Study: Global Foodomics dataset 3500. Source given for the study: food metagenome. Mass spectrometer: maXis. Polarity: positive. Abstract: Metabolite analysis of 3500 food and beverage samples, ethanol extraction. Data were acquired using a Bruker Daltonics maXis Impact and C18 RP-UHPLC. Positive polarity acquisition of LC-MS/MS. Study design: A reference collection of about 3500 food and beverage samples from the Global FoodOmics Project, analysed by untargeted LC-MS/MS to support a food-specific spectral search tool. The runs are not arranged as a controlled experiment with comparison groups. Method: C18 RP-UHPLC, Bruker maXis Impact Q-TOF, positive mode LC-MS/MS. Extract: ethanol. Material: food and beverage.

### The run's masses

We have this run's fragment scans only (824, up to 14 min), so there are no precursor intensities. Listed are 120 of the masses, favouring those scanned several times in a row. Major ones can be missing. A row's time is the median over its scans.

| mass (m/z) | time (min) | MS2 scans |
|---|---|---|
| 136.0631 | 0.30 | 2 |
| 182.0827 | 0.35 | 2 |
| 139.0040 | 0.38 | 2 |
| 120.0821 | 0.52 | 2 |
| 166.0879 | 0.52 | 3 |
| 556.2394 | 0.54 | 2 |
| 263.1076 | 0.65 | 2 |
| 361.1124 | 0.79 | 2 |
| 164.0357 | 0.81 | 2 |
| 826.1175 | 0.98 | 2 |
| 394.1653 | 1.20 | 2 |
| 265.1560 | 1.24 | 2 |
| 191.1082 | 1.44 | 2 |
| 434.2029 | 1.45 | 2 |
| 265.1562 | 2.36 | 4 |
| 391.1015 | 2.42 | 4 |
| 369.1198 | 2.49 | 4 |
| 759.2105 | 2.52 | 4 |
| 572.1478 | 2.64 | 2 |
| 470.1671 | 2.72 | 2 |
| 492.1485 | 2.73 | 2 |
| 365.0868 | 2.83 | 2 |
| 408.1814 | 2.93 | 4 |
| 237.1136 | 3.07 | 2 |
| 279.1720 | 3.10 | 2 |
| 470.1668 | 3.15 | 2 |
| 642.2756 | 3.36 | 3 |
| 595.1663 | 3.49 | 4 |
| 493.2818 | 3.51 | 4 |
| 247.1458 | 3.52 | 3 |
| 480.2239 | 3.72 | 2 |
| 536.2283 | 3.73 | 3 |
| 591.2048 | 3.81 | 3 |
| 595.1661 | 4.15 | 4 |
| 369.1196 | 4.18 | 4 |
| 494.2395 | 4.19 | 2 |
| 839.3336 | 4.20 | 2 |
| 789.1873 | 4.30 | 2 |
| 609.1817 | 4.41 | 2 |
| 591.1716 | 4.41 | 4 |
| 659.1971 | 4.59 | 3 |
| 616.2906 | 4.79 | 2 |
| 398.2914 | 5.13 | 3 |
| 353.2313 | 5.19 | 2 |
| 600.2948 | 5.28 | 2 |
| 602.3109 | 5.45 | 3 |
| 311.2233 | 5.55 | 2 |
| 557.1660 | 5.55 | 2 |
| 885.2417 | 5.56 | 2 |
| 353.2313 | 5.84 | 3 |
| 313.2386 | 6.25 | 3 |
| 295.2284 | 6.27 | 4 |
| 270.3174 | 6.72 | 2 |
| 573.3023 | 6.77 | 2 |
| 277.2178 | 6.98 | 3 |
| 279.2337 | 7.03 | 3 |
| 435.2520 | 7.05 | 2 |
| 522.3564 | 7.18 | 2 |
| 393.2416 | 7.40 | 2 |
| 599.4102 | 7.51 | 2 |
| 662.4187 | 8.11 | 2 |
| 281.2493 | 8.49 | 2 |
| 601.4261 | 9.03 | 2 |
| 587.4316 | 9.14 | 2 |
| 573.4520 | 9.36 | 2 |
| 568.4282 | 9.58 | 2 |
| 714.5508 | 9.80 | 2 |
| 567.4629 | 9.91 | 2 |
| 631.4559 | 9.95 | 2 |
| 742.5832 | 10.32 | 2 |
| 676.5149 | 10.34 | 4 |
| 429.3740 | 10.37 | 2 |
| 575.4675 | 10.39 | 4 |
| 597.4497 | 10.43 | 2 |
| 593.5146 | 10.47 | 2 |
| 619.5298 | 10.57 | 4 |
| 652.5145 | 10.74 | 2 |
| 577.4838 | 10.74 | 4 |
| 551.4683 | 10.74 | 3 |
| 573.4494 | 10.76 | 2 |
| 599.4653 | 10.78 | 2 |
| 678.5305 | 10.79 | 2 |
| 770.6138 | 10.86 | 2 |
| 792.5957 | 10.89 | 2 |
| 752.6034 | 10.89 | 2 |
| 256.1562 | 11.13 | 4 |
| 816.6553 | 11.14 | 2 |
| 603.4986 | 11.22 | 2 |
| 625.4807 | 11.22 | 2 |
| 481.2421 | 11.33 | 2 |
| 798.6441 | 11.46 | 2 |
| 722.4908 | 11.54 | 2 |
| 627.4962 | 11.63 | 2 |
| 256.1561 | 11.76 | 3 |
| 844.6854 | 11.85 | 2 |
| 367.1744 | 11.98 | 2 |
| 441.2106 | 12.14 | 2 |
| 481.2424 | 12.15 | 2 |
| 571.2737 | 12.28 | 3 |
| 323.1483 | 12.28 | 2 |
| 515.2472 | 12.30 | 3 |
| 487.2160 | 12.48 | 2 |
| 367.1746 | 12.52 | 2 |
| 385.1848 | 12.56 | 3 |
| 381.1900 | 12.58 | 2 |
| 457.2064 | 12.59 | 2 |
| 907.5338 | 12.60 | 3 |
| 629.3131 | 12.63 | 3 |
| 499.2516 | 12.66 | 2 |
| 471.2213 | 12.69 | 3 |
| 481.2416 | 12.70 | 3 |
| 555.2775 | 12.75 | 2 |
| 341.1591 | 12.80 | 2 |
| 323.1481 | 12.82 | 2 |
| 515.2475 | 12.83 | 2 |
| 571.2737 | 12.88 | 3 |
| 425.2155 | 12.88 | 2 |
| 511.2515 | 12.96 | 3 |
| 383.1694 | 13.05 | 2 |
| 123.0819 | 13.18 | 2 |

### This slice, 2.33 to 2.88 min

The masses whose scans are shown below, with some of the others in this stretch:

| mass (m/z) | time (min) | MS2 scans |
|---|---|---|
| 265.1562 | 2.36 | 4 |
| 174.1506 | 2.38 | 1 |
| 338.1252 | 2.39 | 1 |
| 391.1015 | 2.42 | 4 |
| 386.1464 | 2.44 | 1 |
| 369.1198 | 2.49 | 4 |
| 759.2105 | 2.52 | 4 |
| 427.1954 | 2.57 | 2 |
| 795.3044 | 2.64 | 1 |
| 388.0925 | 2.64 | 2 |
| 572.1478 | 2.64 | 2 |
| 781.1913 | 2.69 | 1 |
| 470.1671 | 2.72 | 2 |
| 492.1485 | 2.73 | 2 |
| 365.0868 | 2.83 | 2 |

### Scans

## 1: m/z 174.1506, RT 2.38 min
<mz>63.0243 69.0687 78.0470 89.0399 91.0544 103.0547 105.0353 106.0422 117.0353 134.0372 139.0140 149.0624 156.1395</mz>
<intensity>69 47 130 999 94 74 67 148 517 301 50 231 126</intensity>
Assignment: Neutral losses: H2O to 156.1395.

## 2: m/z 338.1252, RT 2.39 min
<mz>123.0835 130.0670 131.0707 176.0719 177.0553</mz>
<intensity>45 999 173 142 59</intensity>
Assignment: Tentatively 1-DL-(Indole-3-acetyl)-myo-inositol, O=C(Cc1c[nH]c2ccccc12)OC1C(O)C(O)C(O)C(O)C1O or a related isomer (C16H19NO7, [M+H]+). (p = 0.51).
Fragment ions: 130.0670 C9H8N+; 176.0719 C10H10NO2+; 177.0553 C10H9O3+
Candidates for C16H19NO7 [M+H]+, with the chance of each: 1-DL-(Indole-3-acetyl)-myo-inositol, O=C(Cc1c[nH]c2ccccc12)OC1C(O)C(O)C(O)C(O)C1O (0.14); Iaa-glucose, O=C(Cc1c[nH]c2ccccc12)OC1OC(CO)C(O)C(O)C1O (0.14); not listed (0.72)

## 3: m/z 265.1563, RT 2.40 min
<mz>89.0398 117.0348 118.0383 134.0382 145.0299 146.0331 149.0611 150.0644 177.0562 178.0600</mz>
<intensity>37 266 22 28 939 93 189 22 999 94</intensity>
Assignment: [M+H]+, C14H20N2O3, COc1cc(C=CC(=O)NCCCCN)ccc1O, Feruloylputrescine [level 2].
Fragment ions: 89.0398 C7H5+; 117.0348 C8H5O+; 145.0299 C9H5O2+; 149.0611 C9H9O2+ from *C=Cc1ccc(O)c(OC)c1; 177.0562 C10H9O3+ feruloyl acylium

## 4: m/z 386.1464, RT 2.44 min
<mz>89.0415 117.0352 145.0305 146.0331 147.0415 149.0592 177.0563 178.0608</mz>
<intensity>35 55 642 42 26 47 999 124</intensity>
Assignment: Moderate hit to 3-O-Feruloylquinic acid, COc1cc(C=CC(=O)OC2CC(O)(C(=O)O)CC(O)C2O)ccc1O; C17H20O9 as [M+NH4]+. The formula is firmer than the structure.
Fragment ions: 117.0352 C8H5O+; 145.0305 C9H5O2+; 177.0563 C10H9O3+

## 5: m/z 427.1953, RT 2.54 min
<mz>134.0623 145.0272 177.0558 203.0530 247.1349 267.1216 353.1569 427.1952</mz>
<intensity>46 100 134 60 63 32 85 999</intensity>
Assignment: Ion formula probably C19H32NaO9+. A better scan would help confirm this. (p = 0.72).
Fragment ions: 145.0272 C7H6NaO2+; 247.1349 C13H20NaO3+; 267.1216 C12H20NaO5+; 353.1569 C16H26NaO7+ loss of C3H6O2; 427.1952 precursor
Candidates for C19H32O9 [M+Na]+, with the chance of each: Breyniaionoside A, CC1CC(=O)CC(C)(C)C1(O)C=CC(CO)OC1OC(CO)C(O)C(O)C1O (0.11); Lauroside B, CC(C=CC1(O)C(CO)CC(=O)CC1(C)C)OC1OC(CO)C(O)C(O)C1O (0.05); not listed (0.84)

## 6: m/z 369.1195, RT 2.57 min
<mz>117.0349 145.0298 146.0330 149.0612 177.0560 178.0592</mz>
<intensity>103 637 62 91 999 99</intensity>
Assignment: Appears at about the same time as scan 4, and the two masses fit one molecule, C17H20O9, as [M+NH4]+ there and [M+H]+ here. 3-O-Feruloylquinic acid, COc1cc(C=CC(=O)OC2CC(O)(C(=O)O)CC(O)C2O)ccc1O or a close isomer (C17H20O9, [M+H]+). (p = 0.95).
Fragment ions: 117.0349 C8H5O+; 145.0298 C9H5O2+; 149.0612 C9H9O2+; 177.0560 C10H9O3+
Candidates for C17H20O9 [M+H]+, with the chance of each: 3-O-Feruloylquinic acid, COc1cc(C=CC(=O)OC2CC(O)(C(=O)O)CC(O)C2O)ccc1O (0.34); COc1ccc(C=CC(=O)OC2CC(O)(C(=O)O)CC(O)C2O)cc1O (0.08); 4-Feruloylquinic acid, COc1cc(C=CC(=O)OC2C(O)CC(O)(C(=O)O)CC2O)ccc1O (0.04); not listed (0.54)

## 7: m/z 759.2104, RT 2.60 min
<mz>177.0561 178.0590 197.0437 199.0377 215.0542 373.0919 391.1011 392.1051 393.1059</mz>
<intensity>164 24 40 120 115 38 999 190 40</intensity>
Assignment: Comes out with scan 6, and together they fit one molecule, C17H20O9, as [M+H]+ there and [2M+Na]+ here. So this ion is probably C34H40NaO18+.
Fragment ions: 177.0561 C10H9O3+; 197.0437 C7H10NaO5+; 199.0377 C10H8NaO3+; 215.0542 C7H12NaO6+

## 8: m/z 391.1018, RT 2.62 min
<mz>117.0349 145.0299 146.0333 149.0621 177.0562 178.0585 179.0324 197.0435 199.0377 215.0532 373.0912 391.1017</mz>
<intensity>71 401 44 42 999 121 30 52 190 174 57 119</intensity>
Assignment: Appears at about the same time as scan 6, and the two masses fit one molecule, C17H20O9, as [M+H]+ there and [M+Na]+ here. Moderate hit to 3-O-Feruloylquinic acid, COc1cc(C=CC(=O)OC2CC(O)(C(=O)O)CC(O)C2O)ccc1O; C17H20O9 as [M+Na]+. The formula is firmer than the structure. Could also be 4-Feruloylquinic acid (COc1cc(C=CC(=O)OC2C(O)CC(O)(C(=O)O)CC2O)ccc1O).
Fragment ions: 117.0349 C8H5O+; 145.0299 C9H5O2+; 149.0621 C9H9O2+; 177.0562 C10H9O3+; 197.0435 C7H10NaO5+; 199.0377 C10H8NaO3+; 373.0912 C17H18NaO8+ loss of H2O; 391.1017 precursor

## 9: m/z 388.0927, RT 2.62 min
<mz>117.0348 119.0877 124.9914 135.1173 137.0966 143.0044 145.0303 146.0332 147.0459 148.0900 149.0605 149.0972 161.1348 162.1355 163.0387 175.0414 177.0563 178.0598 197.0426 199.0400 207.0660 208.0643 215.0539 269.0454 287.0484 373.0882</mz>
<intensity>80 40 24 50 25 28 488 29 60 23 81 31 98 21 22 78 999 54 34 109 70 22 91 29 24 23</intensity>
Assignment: Candidate ion formulas, none certain: C14H19N3O8P+ 0.39.

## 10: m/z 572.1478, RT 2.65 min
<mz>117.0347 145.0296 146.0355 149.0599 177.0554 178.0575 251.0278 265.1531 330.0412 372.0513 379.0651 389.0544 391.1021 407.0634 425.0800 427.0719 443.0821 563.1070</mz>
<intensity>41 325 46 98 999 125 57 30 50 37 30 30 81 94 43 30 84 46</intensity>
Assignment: No confident match or formula.

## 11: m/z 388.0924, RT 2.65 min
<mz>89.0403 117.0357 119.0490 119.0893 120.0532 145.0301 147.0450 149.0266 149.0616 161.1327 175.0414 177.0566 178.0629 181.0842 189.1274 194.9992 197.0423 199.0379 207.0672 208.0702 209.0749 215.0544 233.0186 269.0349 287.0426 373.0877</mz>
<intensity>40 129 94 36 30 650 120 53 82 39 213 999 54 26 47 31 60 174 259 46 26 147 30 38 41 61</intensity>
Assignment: Candidate ion formulas, none certain: C14H19N3O8P+ 0.39.

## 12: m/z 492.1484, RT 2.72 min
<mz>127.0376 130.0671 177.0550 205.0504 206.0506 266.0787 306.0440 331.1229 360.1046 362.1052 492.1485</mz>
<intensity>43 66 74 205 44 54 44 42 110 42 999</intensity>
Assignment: Ion C21H27NNaO11+, likely [M+Na]+ of C21H27NO11; structure open. Another ion of the same compound would help confirm this. (p = 0.83).
Fragment ions: 127.0376 C4H8NaO3+; 130.0671 C9H8N+; 306.0440 C8H13NNaO10+; 331.1229 C18H19O6+; 492.1485 precursor

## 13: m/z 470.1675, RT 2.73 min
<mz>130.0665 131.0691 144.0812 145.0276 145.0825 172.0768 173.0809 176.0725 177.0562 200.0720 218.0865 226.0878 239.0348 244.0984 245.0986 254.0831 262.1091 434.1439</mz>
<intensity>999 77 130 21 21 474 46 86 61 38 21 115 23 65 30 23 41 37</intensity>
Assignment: Appears at about the same time as scan 12, and together they fit one molecule, C21H27NO11, as [M+Na]+ there and [M+H]+ here. That would make the ion C21H28NO11+.
Fragment ions: 130.0665 C9H8N+; 144.0812 C10H10N+; 172.0768 C11H10NO+; 176.0725 C10H10NO2+; 177.0562 C10H9O3+; 226.0878 C14H12NO2+; 244.0984 C14H14NO3+; 262.1091 C14H16NO4+
Candidates for C21H27NO11 [M+H]+, with the chance of each: O=C(Cc1cn(C2OC(CO)C(O)C2O)c2ccccc12)OCC1OC(O)C(O)C(O)C1O (in silico) (0.09); O=C(O)Cc1cn(C2OCC(O)C(O)C2OC2OC(CO)C(O)C(O)C2O)c2ccccc12 (0.04); O=C(Cc1cn(C2OC(CO)C(O)C2O)c2ccccc12)OC1OC(CO)C(O)C(O)C1O (in silico) (0.03); not listed (0.84)

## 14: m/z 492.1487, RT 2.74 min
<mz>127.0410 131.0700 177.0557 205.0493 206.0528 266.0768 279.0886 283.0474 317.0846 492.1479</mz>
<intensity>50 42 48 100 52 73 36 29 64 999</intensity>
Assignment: Ion C21H27NNaO11+, likely [M+Na]+ of C21H27NO11; structure open. Another ion of the same compound would help confirm this. (p = 0.79).
Fragment ions: 127.0410 C6H7O3+; 131.0700 C6H11O3+; 492.1479 precursor

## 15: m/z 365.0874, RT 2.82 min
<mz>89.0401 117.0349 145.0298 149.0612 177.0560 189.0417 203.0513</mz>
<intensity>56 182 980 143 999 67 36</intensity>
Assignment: Candidate ion formulas, none certain: C17H17O9+ 0.50. Fragments with one fitting formula: 89.0401 C7H5+.

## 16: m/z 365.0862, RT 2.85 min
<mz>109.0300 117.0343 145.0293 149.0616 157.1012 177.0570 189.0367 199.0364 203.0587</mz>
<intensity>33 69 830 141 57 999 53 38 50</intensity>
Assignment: Candidate ion formulas, none certain: C15H18NaO9+ 0.34; C17H17O9+ 0.24.

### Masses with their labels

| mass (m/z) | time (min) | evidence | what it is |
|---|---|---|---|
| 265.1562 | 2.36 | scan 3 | putatively Feruloylputrescine, C14H20N2O3 [M+H]+ |
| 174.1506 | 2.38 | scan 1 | not assigned |
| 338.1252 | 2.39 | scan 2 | tentatively 1-DL-(Indole-3-acetyl)-myo-inositol or an isomer, C16H19NO7 [M+H]+ |
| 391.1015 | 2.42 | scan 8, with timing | probably [M+Na]+ of the molecule that gives 369.1198 (3-O-Feruloylquinic acid or an isomer) |
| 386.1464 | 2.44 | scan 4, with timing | probably [M+NH4]+ of the molecule that gives 369.1198 (3-O-Feruloylquinic acid or an isomer) |
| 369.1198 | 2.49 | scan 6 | 3-O-Feruloylquinic acid or an isomer, C17H20O9 [M+H]+ |
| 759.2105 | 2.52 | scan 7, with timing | probably [2M+Na]+ of the molecule that gives 369.1198 (3-O-Feruloylquinic acid or an isomer) |
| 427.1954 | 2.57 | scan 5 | tentatively C19H32NaO9+ |
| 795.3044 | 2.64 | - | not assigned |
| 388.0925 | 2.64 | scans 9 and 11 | not assigned |
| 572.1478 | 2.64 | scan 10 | not assigned |
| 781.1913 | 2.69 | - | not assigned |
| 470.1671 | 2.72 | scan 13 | probably C21H27NO11 [M+H]+ |
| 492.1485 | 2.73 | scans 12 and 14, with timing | probably [M+Na]+ of the molecule that gives 470.1671 (C21H27NO11) |
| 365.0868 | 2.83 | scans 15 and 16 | not assigned |

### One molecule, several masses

- At 2.49 min, 4 masses probably come from one molecule, 3-O-Feruloylquinic acid or an isomer (C17H20O9): 369.1198 [M+H]+, 391.1015 [M+Na]+, 386.1464 [M+NH4]+ and 759.2105 [2M+Na]+.
- At 2.72 min, 2 masses probably come from one molecule, C21H27NO11: 470.1671 [M+H]+ and 492.1485 [M+Na]+.